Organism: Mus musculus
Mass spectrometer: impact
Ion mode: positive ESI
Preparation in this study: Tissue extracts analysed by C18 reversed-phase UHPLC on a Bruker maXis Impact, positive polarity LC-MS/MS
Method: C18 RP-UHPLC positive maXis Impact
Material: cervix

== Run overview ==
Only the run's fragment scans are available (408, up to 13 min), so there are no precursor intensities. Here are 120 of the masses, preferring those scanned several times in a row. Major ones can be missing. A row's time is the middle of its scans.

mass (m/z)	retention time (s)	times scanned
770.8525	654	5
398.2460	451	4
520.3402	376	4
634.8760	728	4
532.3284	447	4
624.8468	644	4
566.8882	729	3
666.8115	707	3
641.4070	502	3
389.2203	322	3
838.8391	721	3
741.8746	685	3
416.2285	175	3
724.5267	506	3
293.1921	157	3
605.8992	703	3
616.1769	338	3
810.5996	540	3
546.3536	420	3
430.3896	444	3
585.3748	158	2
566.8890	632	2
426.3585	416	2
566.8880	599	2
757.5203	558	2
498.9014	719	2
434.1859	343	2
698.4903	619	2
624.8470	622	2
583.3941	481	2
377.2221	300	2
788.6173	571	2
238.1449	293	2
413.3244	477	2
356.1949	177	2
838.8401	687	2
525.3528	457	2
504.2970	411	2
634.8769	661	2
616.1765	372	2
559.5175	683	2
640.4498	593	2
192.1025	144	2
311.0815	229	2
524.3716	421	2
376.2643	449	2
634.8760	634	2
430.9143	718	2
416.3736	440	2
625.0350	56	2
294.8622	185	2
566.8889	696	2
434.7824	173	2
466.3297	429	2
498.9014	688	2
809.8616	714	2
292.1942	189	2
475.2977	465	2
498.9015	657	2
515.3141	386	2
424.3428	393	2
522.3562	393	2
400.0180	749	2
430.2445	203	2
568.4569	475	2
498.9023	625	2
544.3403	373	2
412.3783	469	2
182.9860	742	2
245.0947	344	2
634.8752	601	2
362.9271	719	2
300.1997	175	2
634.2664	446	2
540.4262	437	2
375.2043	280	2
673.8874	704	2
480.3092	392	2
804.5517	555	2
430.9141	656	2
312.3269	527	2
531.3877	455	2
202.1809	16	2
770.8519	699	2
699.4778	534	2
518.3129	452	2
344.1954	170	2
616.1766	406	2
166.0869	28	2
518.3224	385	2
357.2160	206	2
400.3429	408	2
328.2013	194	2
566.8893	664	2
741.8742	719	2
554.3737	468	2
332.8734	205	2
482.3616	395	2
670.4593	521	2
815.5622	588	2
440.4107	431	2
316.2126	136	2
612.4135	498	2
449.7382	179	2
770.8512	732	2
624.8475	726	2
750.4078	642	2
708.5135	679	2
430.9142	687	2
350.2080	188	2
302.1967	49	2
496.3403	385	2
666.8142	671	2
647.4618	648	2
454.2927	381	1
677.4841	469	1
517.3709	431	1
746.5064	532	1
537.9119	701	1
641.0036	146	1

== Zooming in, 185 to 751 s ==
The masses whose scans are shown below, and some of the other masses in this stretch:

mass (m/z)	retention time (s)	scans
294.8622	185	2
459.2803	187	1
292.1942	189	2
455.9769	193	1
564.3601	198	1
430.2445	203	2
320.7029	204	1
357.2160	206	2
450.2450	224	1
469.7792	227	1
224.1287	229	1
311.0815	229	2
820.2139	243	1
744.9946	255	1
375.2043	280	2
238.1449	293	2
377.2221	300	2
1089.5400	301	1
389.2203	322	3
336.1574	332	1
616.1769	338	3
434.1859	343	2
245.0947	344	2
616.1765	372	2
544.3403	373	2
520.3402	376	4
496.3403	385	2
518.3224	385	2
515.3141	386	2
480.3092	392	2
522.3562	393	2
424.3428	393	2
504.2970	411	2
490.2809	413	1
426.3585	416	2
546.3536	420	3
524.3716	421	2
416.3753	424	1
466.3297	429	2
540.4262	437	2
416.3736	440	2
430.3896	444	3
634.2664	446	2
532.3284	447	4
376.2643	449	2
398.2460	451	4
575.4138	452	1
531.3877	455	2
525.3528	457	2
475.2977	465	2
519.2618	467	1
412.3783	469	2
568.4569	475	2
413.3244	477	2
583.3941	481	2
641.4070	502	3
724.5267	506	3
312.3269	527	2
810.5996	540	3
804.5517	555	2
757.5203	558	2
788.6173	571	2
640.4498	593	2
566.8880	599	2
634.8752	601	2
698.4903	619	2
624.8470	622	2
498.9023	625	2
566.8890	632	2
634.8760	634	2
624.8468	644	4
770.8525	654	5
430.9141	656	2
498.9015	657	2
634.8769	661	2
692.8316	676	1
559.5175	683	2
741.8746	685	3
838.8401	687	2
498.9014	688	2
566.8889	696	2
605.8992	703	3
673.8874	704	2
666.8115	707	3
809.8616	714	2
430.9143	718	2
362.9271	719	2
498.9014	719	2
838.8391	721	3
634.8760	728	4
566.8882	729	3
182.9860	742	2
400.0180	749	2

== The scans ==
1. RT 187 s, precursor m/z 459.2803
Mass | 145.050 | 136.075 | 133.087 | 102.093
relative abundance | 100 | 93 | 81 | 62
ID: [M+H]+ of C20H42O11, probably decaethylene glycol, OCCOCCOCCOCCOCCOCCOCCOCCOCCOCCO. A better scan would help confirm this. Confidence 0.83.
Assigned peaks:
145.050: C6H9O4+
133.087: C6H13O3+ (piece *CCOCCOCCO)
Structure candidates for C20H42O11 [M+H]+, most likely first:
decaethylene glycol, OCCOCCOCCOCCOCCOCCOCCOCCOCCOCCO, p=0.83
not listed, p=0.17

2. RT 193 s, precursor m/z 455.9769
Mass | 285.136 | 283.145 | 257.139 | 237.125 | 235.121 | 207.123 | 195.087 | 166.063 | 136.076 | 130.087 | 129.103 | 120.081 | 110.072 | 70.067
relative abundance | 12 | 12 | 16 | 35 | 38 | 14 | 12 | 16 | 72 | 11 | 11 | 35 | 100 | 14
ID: By mass alone: 130.087 C6H12NO2+, 129.103 C6H13N2O+, 120.081 C8H10N+, 110.072 C5H8N3+. No formula scored well. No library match.

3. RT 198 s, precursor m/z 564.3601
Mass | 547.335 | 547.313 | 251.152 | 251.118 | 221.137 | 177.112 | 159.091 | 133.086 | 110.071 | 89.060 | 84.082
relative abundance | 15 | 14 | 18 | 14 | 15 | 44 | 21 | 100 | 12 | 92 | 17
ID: [M+NH4]+ of C24H50O13, probably dodecaethylene glycol, OCCOCCOCCOCCOCCOCCOCCOCCOCCOCCOCCOCCO. A better scan would help confirm this. Confidence 0.74.
Assigned peaks:
547.335: C24H51O13+ loss of NH3
251.152: C14H21NO3+•
133.086: C6H13O3+ (piece *CCOCCOCCO)
89.060: C4H9O2+ (piece *CCOCCO)
Structure candidates for C24H50O13 [M+NH4]+, most likely first:
dodecaethylene glycol, OCCOCCOCCOCCOCCOCCOCCOCCOCCOCCOCCOCCO, p=0.74
not listed, p=0.26

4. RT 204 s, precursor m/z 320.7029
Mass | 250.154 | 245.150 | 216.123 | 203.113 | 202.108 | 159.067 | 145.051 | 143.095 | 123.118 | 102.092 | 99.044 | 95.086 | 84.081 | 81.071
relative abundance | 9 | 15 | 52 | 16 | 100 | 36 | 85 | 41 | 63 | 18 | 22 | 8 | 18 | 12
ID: By mass alone: 102.092 C5H12NO+, 95.086 C7H11+, 84.081 C5H10N+, 81.071 C6H9+. No formula scored well. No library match.

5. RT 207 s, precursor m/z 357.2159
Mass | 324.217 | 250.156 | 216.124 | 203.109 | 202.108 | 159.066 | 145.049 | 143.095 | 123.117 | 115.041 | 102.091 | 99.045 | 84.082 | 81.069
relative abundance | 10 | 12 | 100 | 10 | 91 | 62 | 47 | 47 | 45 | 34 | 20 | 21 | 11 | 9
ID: Likely magnesium adduct ion: MgC17H34N2O2Cl+. Confidence 0.51.

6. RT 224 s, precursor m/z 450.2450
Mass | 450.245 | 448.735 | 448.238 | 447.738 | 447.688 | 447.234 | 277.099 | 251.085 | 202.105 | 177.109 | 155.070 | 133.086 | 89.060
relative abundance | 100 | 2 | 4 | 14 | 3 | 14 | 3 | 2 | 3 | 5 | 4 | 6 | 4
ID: By mass alone: 133.086 C6H13O3+, 89.060 C4H9O2+. No formula scored well. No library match.

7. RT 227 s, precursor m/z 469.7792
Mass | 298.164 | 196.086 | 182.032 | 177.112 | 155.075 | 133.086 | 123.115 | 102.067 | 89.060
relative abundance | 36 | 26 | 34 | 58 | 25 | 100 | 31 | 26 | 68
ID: By mass alone: 102.067 C3H8N3O+, 89.060 C4H9O2+. No formula scored well. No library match.

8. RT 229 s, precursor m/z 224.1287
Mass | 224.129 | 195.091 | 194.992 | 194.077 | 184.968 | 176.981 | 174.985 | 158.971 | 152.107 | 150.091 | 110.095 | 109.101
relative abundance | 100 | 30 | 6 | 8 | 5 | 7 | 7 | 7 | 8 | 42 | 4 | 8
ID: Ion formula probably C12H18NO3+. The call may need more than this one scan.

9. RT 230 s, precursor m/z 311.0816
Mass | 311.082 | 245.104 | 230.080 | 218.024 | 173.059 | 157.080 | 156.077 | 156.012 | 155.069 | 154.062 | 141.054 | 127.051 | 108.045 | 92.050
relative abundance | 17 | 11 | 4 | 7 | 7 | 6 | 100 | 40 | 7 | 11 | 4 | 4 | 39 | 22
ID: [M+H]+ of C12H14N4O4S, probably Sulfadimethoxine, COc1cc(NS(=O)(=O)c2ccc(N)cc2)nc(OC)n1. Confidence 0.79.
Assigned peaks:
311.082: C12H15N4O4S+ precursor
245.104: C12H13N4O2+ loss of H2O2S
218.024: C6H8N3O4S+ (piece *S(=O)(=O)Nc1cc(OC)nc(OC)n1)
156.077: C6H10N3O2+ (piece *Nc1cc(OC)nc(OC)n1)
156.012: C6H6NO2S+ (piece *S(=O)(=O)c1ccc(N)cc1)
154.062: C6H8N3O2+ (piece *Nc1cc(OC)nc(OC)n1)
108.045: C6H6NO+
92.050: C6H6N+ (piece *c1ccc(N)cc1)
Structure candidates for C12H14N4O4S [M+H]+, most likely first:
Sulfadimethoxine, COc1cc(NS(=O)(=O)c2ccc(N)cc2)nc(OC)n1, p=0.79
sulphamoprine, COc1cc(OC)nc(NS(=O)(=O)c2ccc(N)cc2)n1, p=0.09
Sulfadoxine, COc1ncnc(NS(=O)(=O)c2ccc(N)cc2)c1OC, p=0.05
not listed, p=0.07

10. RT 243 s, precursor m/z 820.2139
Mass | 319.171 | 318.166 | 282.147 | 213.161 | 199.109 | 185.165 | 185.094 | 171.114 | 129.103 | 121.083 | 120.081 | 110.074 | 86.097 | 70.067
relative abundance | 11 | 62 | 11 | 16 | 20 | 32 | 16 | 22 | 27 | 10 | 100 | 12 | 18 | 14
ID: By mass alone: 129.103 C6H13N2O+, 120.081 C8H10N+, 86.097 C5H12N+. No formula scored well. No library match.

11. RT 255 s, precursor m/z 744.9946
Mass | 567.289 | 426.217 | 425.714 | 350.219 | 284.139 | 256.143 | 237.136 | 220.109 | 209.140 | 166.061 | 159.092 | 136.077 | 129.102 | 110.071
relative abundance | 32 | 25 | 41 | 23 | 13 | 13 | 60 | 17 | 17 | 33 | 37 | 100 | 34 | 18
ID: By mass alone: 136.077 C8H10NO+, 110.071 C5H8N3+. No formula scored well. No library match.

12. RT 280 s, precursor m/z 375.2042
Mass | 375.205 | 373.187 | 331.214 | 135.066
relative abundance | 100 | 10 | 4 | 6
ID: Ion formula C22H28N2NaO2+; adduct and structure open. Another ion of the same compound would help confirm this.

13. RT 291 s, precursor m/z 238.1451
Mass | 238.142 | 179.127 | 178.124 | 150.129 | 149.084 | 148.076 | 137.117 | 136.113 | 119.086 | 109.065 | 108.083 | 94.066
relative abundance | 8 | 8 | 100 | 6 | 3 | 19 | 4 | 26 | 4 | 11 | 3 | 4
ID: C13H20NO3+; most likely C13H19NO3 as [M+H]+. No structure assigned. Confidence 0.86.
Assigned peaks:
238.142: C13H20NO3+ precursor
178.124: C11H16NO+ loss of C2H4O2
150.129: C10H16N+ loss of C3H4O3
148.076: C9H10NO+ loss of C4H10O2
136.113: C9H14N+
119.086: C9H11+
109.065: C7H9O+

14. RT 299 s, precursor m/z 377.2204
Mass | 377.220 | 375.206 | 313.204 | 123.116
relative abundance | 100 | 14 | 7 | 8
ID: Ion formula probably C22H30N2NaO2+.

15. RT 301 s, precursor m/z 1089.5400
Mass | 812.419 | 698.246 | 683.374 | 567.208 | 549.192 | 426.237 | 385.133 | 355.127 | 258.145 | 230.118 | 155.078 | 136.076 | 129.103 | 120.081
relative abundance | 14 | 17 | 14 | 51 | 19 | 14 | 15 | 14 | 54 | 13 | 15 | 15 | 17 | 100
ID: By mass alone: 129.103 C6H13N2O+, 120.081 C8H10N+. No formula scored well. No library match.

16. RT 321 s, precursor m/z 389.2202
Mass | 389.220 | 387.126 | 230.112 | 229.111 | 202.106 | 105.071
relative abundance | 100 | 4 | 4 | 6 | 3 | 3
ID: Ion formula probably C23H30N2NaO2+. A better scan would help confirm this.

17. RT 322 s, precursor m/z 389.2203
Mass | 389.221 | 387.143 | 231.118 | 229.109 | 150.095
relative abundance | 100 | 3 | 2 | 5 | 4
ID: Ion formula probably C23H30N2NaO2+. A better scan would help confirm this. Confidence 0.80.
Assigned peaks:
389.221: C23H30N2NaO2+ precursor
231.118: C18H15+
229.109: C12H16NNaO2+•

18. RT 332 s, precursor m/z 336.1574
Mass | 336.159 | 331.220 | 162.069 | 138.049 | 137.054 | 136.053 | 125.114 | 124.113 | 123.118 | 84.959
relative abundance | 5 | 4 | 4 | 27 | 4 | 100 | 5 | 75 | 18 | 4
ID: Candidate ion formulas, none certain: C14H27NO6P+ 0.61. If right, neutral C14H26NO6P, [M+H]+. Under C14H27NO6P+: peaks explained: 124.113 C8H14N+, 123.118 C9H15+. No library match.

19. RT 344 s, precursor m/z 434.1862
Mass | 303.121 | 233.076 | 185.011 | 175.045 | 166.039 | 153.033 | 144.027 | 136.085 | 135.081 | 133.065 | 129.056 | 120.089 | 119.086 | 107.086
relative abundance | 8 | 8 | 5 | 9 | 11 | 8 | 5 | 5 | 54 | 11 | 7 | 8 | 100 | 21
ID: By mass alone: 135.081 C9H11O+, 129.056 C6H9O3+, 119.086 C9H11+, 107.086 C8H11+. No formula scored well. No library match.

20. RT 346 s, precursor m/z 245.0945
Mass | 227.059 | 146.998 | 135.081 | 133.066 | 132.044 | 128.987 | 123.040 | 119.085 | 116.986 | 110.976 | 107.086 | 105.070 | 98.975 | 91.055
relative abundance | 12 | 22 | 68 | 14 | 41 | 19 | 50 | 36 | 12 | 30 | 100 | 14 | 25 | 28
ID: By mass alone: 135.081 C9H11O+, 107.086 C8H11+, 105.070 C8H9+, 91.055 C7H7+. No formula scored well. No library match.

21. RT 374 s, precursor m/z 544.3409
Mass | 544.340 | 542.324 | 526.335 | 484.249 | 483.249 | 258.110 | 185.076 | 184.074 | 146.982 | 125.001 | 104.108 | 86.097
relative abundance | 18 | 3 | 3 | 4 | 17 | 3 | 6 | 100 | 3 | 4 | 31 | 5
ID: Likely the lipid LPC 20:4 (C28H50NO7P, [M+H]+). Confidence 0.73.
Assigned peaks:
544.340: C28H51NO7P+ precursor
184.074: C5H15NO4P+
125.001: C2H6O4P+
104.108: C5H14NO+
86.097: C5H12N+

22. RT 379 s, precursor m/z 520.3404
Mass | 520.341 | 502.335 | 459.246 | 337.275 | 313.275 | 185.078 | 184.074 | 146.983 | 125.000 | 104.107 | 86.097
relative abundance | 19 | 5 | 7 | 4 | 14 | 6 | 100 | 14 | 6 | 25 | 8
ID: A weak lead: LPC 18:2, C26H50NO7P, [M+H]+. Confidence 0.54.
Assigned peaks:
520.341: C26H51NO7P+ precursor
337.275: C21H37O3+
313.275: C19H37O3+
184.074: C5H15NO4P+
125.000: C2H6O4P+
104.107: C5H14NO+
86.097: C5H12N+

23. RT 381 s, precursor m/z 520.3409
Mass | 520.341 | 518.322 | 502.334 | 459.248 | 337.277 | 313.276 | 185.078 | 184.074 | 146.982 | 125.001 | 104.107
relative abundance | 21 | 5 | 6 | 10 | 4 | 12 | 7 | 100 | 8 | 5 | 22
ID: A weak lead: LPC 18:2, C26H50NO7P, [M+H]+. Confidence 0.54.
Assigned peaks:
520.341: C26H51NO7P+ precursor
313.276: C19H37O3+
184.074: C5H15NO4P+
125.001: C2H6O4P+
104.107: C5H14NO+

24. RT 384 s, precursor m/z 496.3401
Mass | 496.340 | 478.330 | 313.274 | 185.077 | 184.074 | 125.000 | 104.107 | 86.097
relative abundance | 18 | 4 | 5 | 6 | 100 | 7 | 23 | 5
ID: lysophosphatidylcholine; LPC 16:0; C24H50NO7P; [M+H]+.
Assigned peaks:
496.340: C24H51NO7P+ precursor
313.274: C19H37O3+
184.074: C5H15NO4P+
125.000: C2H6O4P+
104.107: C5H14NO+
86.097: C5H12N+

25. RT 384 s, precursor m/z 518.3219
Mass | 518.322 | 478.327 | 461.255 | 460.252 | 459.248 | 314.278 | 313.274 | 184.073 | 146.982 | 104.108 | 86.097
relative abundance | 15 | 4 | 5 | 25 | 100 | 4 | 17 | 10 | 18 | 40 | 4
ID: Comes out with scan 24, and together they fit one molecule, C24H50NO7P, as [M+H]+ there and [M+Na]+ here. The ion is then C24H50NNaO7P+.

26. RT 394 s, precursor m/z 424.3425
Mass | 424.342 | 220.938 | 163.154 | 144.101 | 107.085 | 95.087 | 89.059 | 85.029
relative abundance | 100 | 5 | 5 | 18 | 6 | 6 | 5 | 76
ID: Ion formula C25H46NO4+; adduct and structure open. A better scan would help confirm this. Confidence 0.96.
Assigned peaks:
424.342: C25H46NO4+ precursor
107.085: C8H11+
95.087: C7H11+
85.029: C4H5O2+

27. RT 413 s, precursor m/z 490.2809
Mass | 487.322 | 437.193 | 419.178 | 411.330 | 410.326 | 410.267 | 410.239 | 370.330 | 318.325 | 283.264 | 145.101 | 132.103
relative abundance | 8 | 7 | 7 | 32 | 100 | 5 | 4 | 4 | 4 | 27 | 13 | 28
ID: C22H45NNaO7S+; most likely C22H45NO7S as [M+Na]+. No structure assigned. Confidence 0.82.
Assigned peaks:
410.326: C22H45NNaO4+ loss of SO3
283.264: C18H35O2+
145.101: C11H13+
132.103: C6H14NO2+
Structure candidates for C22H45NO7S [M+Na]+, most likely first:
CCCCCCCCCCCCCCCC(=O)OCCN(CCO)CCOS(=O)(=O)O (in silico), p=0.20
not listed, p=0.80

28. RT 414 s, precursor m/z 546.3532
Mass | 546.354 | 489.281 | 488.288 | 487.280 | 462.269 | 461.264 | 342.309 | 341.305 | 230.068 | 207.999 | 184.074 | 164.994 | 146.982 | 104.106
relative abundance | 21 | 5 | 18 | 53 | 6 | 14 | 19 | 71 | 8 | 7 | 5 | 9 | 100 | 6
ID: Likely the lipid LPC 18:0 (C26H54NO7P, [M+Na]+). Confidence 0.78.
Assigned peaks:
546.354: C26H54NNaO7P+ precursor
487.280: C23H45NaO7P+ loss of C3H9N
207.999: C3H8NNaO6P+
164.994: C2H7NaO5P+
146.982: C2H5NaO4P+

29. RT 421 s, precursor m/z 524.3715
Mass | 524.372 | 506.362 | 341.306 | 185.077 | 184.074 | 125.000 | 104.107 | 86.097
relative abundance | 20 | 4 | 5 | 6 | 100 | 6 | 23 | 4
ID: Appears at about the same time as scan 28, and the two masses fit one molecule, C26H54NO7P, as [M+Na]+ there and [M+H]+ here. Level 3: LPC 18:0 | C26H54NO7P | [M+H]+.
Assigned peaks:
524.372: C26H55NO7P+ precursor
341.306: C21H41O3+
184.074: C5H15NO4P+
125.000: C2H6O4P+
104.107: C5H14NO+
86.097: C5H12N+

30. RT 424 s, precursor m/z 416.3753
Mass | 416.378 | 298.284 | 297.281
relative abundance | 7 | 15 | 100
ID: Ion formula probably C24H50NO4+. A better scan would help confirm this. Confidence 0.71.
Assigned peaks:
416.378: C24H50NO4+ precursor
297.281: C19H37O2+

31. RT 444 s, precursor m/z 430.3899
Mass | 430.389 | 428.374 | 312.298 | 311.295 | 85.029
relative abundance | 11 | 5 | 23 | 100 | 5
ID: Ion formula probably C25H52NO4+. Confidence 0.69.
Assigned peaks:
430.389: C25H52NO4+ precursor
311.295: C20H39O2+
85.029: C4H5O2+
Structure candidates for C25H52NO4 [M]+, most likely first:
bis(2-hydroxyethyl)-methyl-(2-octadecanoyloxyethyl)azanium, CCCCCCCCCCCCCCCCCC(=O)OCC[N+](C)(CCO)CCO, p=0.21
not listed, p=0.79

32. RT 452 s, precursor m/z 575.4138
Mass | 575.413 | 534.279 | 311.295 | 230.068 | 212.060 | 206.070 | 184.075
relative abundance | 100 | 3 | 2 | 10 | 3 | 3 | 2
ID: Ion formula C29H60NaO9+; adduct and structure open. Another ion of the same compound would help confirm this.

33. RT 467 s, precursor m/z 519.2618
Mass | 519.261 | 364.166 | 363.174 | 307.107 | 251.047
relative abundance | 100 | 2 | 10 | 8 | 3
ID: Tentatively Cc1c(C)c(S(=O)(=O)NC(N)=NCCCC(N)C(=O)OC(C)(C)C)c(C)c2c1OC(C)(C)CC2 (C24H40N4O5S, [M+Na]+). Another ion of the same compound would help confirm this. Confidence 0.60.
Assigned peaks:
519.261: C24H40N4NaO5S+ precursor
307.107: C8H20N4NaO5S+

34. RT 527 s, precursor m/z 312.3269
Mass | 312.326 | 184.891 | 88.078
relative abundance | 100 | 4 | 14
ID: Ion formula C20H42NO+; adduct and structure open. A better scan would help confirm this.

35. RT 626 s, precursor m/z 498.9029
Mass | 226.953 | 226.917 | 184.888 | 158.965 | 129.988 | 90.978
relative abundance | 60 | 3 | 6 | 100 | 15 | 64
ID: Likely salt cluster ion. Confidence 0.96.

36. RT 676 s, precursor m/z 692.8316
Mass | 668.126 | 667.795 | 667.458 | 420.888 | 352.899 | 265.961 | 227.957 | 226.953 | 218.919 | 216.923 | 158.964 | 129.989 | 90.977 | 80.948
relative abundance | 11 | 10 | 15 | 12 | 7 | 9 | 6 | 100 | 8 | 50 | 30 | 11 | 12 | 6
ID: Likely inorganic or metal-containing ion. Confidence 0.80.

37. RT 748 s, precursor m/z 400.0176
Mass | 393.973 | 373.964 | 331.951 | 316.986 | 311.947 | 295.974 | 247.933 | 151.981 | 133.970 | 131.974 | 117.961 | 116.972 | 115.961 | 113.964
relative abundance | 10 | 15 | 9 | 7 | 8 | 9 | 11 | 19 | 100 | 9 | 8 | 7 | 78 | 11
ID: Likely inorganic or metal-containing ion. Confidence 0.80.

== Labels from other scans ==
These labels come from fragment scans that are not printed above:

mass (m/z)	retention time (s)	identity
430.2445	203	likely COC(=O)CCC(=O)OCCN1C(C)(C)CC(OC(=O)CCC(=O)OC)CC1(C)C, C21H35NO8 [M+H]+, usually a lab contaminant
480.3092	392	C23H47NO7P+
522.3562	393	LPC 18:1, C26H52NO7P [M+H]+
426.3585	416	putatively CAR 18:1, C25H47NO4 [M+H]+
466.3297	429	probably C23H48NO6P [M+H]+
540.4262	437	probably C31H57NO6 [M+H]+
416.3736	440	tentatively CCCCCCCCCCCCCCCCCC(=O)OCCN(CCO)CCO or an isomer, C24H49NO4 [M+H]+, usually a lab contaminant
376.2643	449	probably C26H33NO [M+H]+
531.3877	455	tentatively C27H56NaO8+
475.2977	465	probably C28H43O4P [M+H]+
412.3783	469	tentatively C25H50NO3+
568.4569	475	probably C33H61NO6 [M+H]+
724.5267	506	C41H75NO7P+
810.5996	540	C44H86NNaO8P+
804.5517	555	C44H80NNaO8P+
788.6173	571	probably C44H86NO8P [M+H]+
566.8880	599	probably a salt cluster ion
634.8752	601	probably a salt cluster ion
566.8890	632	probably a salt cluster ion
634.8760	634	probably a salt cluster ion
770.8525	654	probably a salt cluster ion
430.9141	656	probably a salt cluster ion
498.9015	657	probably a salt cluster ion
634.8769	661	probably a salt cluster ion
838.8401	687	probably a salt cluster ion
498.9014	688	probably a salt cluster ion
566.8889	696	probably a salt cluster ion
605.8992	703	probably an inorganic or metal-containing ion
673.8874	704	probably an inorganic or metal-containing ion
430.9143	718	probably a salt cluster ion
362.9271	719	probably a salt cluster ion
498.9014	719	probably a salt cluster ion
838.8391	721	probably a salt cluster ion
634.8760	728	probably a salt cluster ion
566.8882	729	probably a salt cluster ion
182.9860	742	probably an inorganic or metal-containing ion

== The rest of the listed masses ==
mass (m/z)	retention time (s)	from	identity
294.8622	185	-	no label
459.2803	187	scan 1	likely decaethylene glycol, C20H42O11 [M+H]+, usually a lab contaminant
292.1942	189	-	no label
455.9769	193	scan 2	no label
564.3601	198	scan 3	likely dodecaethylene glycol, C24H50O13 [M+NH4]+, usually a lab contaminant
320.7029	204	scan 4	no label
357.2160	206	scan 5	probably a magnesium adduct ion
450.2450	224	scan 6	no label
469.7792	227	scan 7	no label
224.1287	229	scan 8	tentatively C12H18NO3+
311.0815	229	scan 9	likely Sulfadimethoxine, C12H14N4O4S [M+H]+, often an added standard
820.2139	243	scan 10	no label
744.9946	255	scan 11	no label
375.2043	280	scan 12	probably C22H28N2NaO2+
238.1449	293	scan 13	probably C13H19NO3 [M+H]+
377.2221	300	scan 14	tentatively C22H30N2NaO2+
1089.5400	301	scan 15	no label
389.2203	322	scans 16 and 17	tentatively C23H30N2NaO2+
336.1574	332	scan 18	no label
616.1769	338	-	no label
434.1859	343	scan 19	no label
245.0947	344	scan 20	no label
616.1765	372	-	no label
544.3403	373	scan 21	likely LPC 20:4, C28H50NO7P [M+H]+
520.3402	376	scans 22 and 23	tentatively LPC 18:2, C26H50NO7P [M+H]+
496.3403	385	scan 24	LPC 16:0, C24H50NO7P [M+H]+
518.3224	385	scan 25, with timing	probably [M+Na]+ of the molecule that gives 496.3403 (LPC 16:0)
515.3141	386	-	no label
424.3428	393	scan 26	probably C25H46NO4+
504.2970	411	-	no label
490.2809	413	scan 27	probably C22H45NO7S [M+Na]+
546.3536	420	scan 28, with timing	probably [M+Na]+ of the molecule that gives 524.3716 (LPC 18:0)
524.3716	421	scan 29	LPC 18:0, C26H54NO7P [M+H]+
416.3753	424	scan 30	tentatively C24H50NO4+
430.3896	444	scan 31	tentatively C25H52NO4+
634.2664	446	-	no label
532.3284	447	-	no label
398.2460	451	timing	probably [M+Na]+ of the molecule that gives 376.2643 (C26H33NO)
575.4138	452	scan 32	probably C29H60NaO9+
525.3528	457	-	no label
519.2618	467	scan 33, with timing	tentatively Cc1c(C)c(S(=O)(=O)NC(N)=NCCCC(N)C(=O)OC(C)(C)C)c(C)c2c1OC(C)(C)CC2, C24H40N4O5S [M+Na]+, though it may just be [M+2Na-H]+ of the molecule that gives 475.2977 (C28H43O4P)
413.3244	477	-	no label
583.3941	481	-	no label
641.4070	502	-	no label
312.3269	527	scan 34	probably C20H42NO+
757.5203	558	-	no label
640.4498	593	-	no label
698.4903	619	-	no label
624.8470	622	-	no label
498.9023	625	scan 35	probably a salt cluster ion
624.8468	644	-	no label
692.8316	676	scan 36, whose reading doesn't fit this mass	no label
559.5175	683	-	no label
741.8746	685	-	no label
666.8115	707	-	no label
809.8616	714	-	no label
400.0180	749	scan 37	probably an inorganic or metal-containing ion

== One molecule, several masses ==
- At 385 s, 2 masses probably come from one molecule, LPC 16:0 (C24H50NO7P): 496.3403 [M+H]+ and 518.3224 [M+Na]+.
- At 421 s, 2 masses probably come from one molecule, LPC 18:0 (C26H54NO7P): 524.3716 [M+H]+ and 546.3536 [M+Na]+.
- At 449 s, 2 masses probably come from one molecule, C26H33NO: 376.2643 [M+H]+ and 398.2460 [M+Na]+.